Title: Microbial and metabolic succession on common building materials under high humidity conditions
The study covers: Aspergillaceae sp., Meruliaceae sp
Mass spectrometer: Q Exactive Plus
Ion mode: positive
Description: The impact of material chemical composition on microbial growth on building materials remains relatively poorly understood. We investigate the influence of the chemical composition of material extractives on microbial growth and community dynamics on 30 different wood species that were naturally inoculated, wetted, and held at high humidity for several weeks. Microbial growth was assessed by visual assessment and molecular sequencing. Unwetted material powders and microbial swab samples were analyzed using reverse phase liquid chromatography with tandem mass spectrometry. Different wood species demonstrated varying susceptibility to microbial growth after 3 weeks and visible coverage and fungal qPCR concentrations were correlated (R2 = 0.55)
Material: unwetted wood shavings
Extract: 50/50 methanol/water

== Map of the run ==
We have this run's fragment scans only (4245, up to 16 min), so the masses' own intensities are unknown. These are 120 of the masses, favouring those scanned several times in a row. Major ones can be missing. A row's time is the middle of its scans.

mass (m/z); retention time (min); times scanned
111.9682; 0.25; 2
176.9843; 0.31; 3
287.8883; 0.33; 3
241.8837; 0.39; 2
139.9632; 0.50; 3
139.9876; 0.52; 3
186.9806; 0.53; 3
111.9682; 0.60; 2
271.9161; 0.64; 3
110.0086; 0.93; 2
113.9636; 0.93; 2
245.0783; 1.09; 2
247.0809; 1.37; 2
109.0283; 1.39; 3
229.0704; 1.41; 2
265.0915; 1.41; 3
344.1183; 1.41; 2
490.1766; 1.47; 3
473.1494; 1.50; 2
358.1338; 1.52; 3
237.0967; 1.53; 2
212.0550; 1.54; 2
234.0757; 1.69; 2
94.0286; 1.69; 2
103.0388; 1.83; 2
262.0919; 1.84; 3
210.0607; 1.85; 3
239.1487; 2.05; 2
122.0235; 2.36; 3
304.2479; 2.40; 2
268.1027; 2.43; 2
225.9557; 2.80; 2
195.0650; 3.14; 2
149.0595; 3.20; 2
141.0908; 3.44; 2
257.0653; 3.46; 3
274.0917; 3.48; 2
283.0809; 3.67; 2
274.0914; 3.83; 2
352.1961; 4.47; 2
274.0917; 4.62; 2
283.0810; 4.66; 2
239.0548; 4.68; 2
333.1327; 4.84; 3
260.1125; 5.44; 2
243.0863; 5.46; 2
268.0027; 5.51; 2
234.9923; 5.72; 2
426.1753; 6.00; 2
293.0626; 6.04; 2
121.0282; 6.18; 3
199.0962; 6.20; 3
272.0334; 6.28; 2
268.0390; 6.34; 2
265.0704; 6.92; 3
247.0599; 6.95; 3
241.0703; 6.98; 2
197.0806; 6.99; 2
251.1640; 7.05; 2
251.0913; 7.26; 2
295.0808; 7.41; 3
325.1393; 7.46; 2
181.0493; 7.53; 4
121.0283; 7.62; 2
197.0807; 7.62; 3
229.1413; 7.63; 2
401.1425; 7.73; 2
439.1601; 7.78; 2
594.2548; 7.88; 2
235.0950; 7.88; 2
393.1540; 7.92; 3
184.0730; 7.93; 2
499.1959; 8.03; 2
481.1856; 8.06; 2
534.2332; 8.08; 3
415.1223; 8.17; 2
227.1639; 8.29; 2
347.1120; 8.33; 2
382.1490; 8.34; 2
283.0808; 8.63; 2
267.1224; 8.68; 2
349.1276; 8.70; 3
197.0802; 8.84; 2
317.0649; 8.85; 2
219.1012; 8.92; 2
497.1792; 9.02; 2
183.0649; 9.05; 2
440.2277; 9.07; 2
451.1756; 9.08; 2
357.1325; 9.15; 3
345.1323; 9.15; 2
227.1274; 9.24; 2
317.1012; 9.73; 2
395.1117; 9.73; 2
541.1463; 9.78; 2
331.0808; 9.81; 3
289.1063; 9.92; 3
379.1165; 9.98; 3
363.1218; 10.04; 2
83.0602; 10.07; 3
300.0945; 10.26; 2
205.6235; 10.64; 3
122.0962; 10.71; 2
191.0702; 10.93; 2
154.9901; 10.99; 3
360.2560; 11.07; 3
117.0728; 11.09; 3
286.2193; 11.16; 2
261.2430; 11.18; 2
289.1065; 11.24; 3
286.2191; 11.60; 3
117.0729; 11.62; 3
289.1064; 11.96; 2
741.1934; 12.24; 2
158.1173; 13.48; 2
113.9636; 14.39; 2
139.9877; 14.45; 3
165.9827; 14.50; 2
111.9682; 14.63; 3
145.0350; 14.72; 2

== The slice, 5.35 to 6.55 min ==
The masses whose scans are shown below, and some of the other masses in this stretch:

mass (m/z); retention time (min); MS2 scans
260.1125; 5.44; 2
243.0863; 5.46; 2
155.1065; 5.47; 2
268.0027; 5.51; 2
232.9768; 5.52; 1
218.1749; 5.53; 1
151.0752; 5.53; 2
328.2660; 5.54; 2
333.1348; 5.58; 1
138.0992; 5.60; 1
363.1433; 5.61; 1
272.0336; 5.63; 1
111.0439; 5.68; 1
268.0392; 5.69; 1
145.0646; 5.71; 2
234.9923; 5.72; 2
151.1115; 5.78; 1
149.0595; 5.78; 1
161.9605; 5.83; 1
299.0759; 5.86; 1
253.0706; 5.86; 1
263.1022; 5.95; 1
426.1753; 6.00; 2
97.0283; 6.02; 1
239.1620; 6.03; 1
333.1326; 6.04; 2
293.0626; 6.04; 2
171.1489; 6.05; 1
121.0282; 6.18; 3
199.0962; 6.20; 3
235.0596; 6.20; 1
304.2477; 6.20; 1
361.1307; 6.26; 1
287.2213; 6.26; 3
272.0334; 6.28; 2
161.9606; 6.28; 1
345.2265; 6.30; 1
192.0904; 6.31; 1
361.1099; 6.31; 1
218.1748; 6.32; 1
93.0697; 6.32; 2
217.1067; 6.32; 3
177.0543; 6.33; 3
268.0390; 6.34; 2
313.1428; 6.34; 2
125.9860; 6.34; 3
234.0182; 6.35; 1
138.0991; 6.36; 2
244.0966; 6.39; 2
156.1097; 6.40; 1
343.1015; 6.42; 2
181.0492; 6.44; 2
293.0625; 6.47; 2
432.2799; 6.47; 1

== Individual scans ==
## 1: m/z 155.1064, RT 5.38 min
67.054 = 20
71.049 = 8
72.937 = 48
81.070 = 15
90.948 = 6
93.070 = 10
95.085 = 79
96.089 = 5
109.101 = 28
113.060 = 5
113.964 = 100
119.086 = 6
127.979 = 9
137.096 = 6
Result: Likely formula C9H14O2 ([M+H]+, ion C9H15O2+).
Assigned peaks:
- 137.096 C9H13O+ loss of H2O
- 119.086 C9H11+ loss of 2 H2O
- 113.060 C6H9O2+ loss of C3H6
- 109.101 C8H13+ loss of CH2O2
- 95.085 C7H11+ loss of C2H4O2
- 93.070 C7H9+ loss of C2H6O2
- 81.070 C6H9+ loss of C3H6O2
- 71.049 C4H7O+ loss of C5H8O
- 67.054 C5H7+ loss of C4H8O2

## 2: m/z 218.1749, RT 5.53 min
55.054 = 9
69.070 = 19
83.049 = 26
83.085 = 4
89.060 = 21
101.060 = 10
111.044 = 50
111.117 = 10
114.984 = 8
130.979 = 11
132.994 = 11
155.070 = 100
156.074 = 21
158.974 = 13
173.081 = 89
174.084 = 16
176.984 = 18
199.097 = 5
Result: Ion formula probably C11H24NO3+. Some main peaks are unassigned, so the spectrum may be mixed.

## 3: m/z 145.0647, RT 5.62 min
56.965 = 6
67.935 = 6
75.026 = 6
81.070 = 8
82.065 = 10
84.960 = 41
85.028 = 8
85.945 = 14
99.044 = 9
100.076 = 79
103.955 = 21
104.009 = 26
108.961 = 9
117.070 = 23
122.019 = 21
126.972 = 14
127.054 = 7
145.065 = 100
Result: The ion is C10H9O+. This ion alone may not settle the call. Some main peaks are unassigned, so the spectrum may be mixed.

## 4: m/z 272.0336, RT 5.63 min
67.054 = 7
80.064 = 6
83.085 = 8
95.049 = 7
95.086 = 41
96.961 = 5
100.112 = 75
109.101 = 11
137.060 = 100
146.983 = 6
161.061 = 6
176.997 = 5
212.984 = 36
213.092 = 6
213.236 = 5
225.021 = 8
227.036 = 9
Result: Low-mass fragments fit 67.054 C5H7+.

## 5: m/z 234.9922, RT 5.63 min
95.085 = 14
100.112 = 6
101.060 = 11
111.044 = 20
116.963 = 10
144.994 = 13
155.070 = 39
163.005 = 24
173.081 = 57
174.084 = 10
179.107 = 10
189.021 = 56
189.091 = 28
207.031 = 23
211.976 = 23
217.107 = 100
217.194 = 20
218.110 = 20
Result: No annotation.

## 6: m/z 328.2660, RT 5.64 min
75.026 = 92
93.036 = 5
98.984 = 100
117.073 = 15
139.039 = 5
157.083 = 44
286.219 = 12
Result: Losses from the precursor: C3H6 to 286.219.

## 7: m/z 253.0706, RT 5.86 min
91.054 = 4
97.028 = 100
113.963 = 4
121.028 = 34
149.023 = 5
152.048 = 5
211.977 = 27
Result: Ion formula probably C12H13O6+.
Assigned peaks:
- 149.023 C8H5O3+
- 121.028 C7H5O2+
- 97.028 C5H5O2+
- 91.054 C7H7+

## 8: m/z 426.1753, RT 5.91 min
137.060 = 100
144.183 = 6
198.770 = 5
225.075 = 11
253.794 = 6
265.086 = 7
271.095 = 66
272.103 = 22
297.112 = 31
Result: Ion formula probably C20H28NO9+.
Assigned peaks:
- 297.112 C18H17O4+
- 272.103 C16H16O4+•
- 265.086 C17H13O3+
- 225.075 C11H13O5+
- 137.060 C8H9O2+

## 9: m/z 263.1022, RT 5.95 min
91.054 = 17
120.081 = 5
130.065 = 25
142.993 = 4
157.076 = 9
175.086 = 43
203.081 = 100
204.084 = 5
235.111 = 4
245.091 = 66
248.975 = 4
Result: [M+H]+ of C13H14N2O4; a weak lead is O=C(O)CC1NC(=O)C(Cc2ccccc2)NC1=O or something close to it.
Assigned peaks:
- 245.091 C13H13N2O3+ loss of H2O
- 203.081 C11H11N2O2+ loss of C2H4O2
- 175.086 C10H11N2O+ loss of C3H4O3
- 157.076 C10H9N2+
- 130.065 C9H8N+
- 120.081 C8H10N+
- 91.054 C7H7+

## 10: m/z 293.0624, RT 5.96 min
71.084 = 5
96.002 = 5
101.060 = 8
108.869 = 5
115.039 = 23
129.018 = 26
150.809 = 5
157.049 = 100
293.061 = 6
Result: Low-mass fragments fit 115.039 C5H7O3+. Formula candidates: C12H14NaO7+, score 0.42; C10H17N2O4S2+, score 0.15; C9H13N2O9+, score 0.10.

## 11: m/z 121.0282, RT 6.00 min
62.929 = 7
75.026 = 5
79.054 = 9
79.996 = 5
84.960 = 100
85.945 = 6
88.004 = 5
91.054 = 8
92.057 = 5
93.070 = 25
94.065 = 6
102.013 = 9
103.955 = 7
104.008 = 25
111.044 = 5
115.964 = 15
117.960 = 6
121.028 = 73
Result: Ion formula probably C7H5O2+. Some main peaks are unassigned, so the spectrum may be mixed.

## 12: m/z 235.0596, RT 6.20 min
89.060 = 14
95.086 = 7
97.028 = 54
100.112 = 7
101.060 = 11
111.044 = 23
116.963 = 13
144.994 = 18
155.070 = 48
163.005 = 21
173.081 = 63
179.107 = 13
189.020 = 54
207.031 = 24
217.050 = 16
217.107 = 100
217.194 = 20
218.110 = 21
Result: Likely formula C12H10O5 ([M+H]+, ion C12H11O5+). Some main peaks are unassigned, so the spectrum may be mixed.

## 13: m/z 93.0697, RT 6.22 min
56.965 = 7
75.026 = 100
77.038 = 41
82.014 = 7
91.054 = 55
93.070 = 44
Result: The ion is C7H9+.

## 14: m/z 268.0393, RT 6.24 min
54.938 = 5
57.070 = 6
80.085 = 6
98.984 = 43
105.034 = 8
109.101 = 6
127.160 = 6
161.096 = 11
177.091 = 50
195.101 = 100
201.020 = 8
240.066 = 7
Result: Low-mass fragments fit 57.070 C4H9+.

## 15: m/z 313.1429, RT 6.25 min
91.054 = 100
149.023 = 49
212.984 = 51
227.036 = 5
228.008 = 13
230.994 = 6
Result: [M+H]+ of C19H20O4; a weak lead is Benzyl butyl phthalate, CCCCOC(=O)c1ccccc1C(=O)OCc1ccccc1 or something close to it. This scan alone may not settle the call.
Assigned peaks:
- 149.023 C8H5O3+
- 91.054 C7H7+

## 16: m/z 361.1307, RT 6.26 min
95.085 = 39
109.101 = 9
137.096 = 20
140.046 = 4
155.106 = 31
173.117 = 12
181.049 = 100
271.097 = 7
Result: Low-mass fragments fit 109.101 C8H13+, 95.085 C7H11+. Formula candidates: C18H22N2O4P+, score 0.38; C16H25O7S+, score 0.37.

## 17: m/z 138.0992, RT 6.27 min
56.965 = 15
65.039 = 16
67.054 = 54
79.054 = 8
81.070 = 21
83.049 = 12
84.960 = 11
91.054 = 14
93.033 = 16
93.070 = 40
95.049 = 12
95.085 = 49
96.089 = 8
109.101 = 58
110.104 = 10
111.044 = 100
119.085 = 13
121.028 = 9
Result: No confident match or formula.

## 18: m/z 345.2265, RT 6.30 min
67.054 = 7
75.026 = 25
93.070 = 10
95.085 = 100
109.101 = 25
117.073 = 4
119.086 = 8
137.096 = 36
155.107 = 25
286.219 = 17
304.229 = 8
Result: Low-mass fragments fit 119.086 C9H11+, 109.101 C8H13+, 95.085 C7H11+, 93.070 C7H9+, 67.054 C5H7+. Formula candidates: C18H33O6+, score 0.41.

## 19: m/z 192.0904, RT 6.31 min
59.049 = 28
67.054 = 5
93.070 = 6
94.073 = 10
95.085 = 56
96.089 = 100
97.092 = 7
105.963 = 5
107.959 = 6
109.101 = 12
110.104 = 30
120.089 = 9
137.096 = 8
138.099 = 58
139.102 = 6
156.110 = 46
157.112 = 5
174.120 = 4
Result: Low-mass fragments fit 67.054 C5H7+, 59.049 C3H7O+.

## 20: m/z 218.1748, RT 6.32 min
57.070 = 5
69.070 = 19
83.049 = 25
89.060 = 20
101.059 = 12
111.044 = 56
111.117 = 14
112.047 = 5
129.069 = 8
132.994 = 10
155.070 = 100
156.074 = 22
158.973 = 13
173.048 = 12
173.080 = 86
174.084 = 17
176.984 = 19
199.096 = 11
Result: Ion formula probably C11H24NO3+. Some main peaks are unassigned, so the spectrum may be mixed.

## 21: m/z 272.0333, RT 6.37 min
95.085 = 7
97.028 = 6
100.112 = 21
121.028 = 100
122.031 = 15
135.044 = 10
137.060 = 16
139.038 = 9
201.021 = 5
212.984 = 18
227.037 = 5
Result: Formula candidates: C9H10N3O5S+, score 0.67. If right, neutral C9H9N3O5S, [M+H]+. Assuming C9H10N3O5S+: assigned product ions: 212.984 C8H5O5S+, 201.021 C8H9O4S+, 139.038 C7H7O3+, 137.060 C8H9O2+, 135.044 C8H7O2+, 121.028 C7H5O2+, 97.028 C5H5O2+.

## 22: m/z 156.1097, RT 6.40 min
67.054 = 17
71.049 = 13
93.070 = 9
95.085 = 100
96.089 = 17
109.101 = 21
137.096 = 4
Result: Likely formula C9H14O2 ([M+H]+, ion C9H15O2+). What was isolated is the M+1 isotope of that ion.

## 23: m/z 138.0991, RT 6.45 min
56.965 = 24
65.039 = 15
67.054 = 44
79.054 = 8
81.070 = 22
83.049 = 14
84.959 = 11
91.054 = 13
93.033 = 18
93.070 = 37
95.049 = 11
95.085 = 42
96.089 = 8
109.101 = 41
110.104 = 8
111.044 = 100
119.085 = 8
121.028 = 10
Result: Unassigned.

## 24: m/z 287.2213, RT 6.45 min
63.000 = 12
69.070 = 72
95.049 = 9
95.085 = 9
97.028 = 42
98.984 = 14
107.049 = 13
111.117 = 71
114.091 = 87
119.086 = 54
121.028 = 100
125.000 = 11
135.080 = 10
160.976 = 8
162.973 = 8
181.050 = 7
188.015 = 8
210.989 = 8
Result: The ion is C16H31O4+. This scan alone may not settle the call.
Assigned peaks:
- 135.080 C9H11O+
- 119.086 C9H11+
- 111.117 C8H15+
- 107.049 C7H7O+
- 97.028 C5H5O2+
- 95.085 C7H11+
- 95.049 C6H7O+
- 69.070 C5H9+

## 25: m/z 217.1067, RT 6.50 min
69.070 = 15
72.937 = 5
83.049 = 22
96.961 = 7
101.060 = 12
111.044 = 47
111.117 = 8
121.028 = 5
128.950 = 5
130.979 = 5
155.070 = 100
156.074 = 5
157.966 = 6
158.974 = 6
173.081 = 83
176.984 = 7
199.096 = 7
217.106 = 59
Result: Tentatively Lactone G (AA-DEG), O=C1CCCCC(=O)OCCOCCO1 (C10H16O5, [M+H]+).
Assigned peaks:
- 217.106 precursor
- 199.096 C10H15O4+ loss of H2O
- 173.081 C8H13O4+ loss of C2H4O
- 155.070 C8H11O3+ loss of C2H6O2
- 121.028 C7H5O2+
- 111.117 C8H15+
- 111.044 C6H7O2+
- 101.060 C5H9O2+
- 83.049 C5H7O+
- 69.070 C5H9+
Ranked candidates for C10H16O5 [M+H]+:
- 0.60 Lactone G (AA-DEG), O=C1CCCCC(=O)OCCOCCO1
- 0.40 other

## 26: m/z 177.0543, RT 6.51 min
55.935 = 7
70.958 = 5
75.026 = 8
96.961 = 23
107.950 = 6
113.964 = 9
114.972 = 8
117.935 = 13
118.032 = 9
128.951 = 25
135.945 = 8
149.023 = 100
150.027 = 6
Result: [M+H-H2O]+ of C10H10O4; probably Monoethyl phthalate, CCOC(=O)c1ccccc1C(=O)O or a near isomer.
Assigned peaks:
- 149.023 C8H5O3+ loss of C2H4
Ranked candidates for C10H10O4 [M+H-H2O]+:
- 0.26 Monoethyl phthalate, CCOC(=O)c1ccccc1C(=O)O
- 0.74 other

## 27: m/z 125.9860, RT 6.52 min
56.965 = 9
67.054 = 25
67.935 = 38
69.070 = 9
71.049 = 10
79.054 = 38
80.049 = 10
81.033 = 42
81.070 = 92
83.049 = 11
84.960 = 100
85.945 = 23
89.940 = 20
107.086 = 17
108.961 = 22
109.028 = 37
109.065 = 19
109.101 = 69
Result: Not annotated.

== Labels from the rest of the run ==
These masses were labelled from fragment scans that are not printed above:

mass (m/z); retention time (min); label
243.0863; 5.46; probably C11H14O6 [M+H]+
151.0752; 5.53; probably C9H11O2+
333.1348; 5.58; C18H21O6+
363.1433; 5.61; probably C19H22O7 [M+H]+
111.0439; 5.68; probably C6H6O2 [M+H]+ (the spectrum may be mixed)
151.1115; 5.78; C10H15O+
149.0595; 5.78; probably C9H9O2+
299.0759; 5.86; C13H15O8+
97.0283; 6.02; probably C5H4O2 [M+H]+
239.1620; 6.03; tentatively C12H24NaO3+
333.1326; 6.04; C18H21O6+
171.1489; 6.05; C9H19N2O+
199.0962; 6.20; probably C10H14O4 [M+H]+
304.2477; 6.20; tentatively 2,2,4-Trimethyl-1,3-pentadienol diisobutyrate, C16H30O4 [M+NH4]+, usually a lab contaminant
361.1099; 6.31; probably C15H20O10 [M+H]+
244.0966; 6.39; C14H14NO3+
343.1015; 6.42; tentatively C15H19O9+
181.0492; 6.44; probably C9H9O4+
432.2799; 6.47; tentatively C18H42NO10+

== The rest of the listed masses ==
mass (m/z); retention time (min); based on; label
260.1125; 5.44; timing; probably [M+NH4]+ of the molecule that gives 243.0863 (C11H14O6)
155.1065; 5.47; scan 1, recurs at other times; probably C9H14O2 [M+H]+ (perhaps background, or a peak's tail)
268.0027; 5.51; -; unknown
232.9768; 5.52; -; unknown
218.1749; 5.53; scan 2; tentatively C11H24NO3+ (the spectrum may be mixed)
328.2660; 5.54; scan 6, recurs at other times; unknown (perhaps background, or a peak's tail)
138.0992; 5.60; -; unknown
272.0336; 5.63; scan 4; unknown
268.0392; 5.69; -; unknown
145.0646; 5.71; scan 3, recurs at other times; probably C10H9O+ (the spectrum may be mixed) (perhaps background, or a peak's tail)
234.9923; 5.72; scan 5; unknown
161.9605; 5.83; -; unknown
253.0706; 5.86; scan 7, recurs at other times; tentatively C12H13O6+ (perhaps background, or a peak's tail)
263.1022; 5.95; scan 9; tentatively O=C(O)CC1NC(=O)C(Cc2ccccc2)NC1=O or an isomer, C13H14N2O4 [M+H]+
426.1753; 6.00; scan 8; tentatively C20H28NO9+
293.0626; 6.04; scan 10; unknown
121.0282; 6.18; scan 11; tentatively C7H5O2+ (the spectrum may be mixed)
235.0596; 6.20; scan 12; probably C12H10O5 [M+H]+ (the spectrum may be mixed)
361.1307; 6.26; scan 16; unknown
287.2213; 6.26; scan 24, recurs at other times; probably C16H31O4+ (perhaps background, or a peak's tail)
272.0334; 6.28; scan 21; unknown
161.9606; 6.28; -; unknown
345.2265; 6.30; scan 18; unknown
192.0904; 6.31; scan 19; unknown
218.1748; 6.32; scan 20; tentatively C11H24NO3+ (the spectrum may be mixed)
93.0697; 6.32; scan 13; probably C7H9+
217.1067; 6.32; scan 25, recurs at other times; tentatively Lactone G (AA-DEG), C10H16O5 [M+H]+, usually a lab contaminant (perhaps background, or a peak's tail)
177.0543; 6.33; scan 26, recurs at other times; likely Monoethyl phthalate or an isomer, C10H10O4 [M+H-H2O]+, usually a lab contaminant (perhaps background, or a peak's tail)
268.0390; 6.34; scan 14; unknown
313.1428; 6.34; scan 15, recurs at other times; tentatively Benzyl butyl phthalate or an isomer, C19H20O4 [M+H]+, usually a lab contaminant (perhaps background, or a peak's tail)
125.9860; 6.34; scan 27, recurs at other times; unknown (perhaps background, or a peak's tail)
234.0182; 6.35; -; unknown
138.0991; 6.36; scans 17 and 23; unknown
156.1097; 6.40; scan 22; perhaps an isotope peak of C9H15O2+
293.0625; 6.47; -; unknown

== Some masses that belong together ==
- At 5.46 min, 2 masses probably come from one molecule, C11H14O6: 243.0863 [M+H]+ and 260.1125 [M+NH4]+.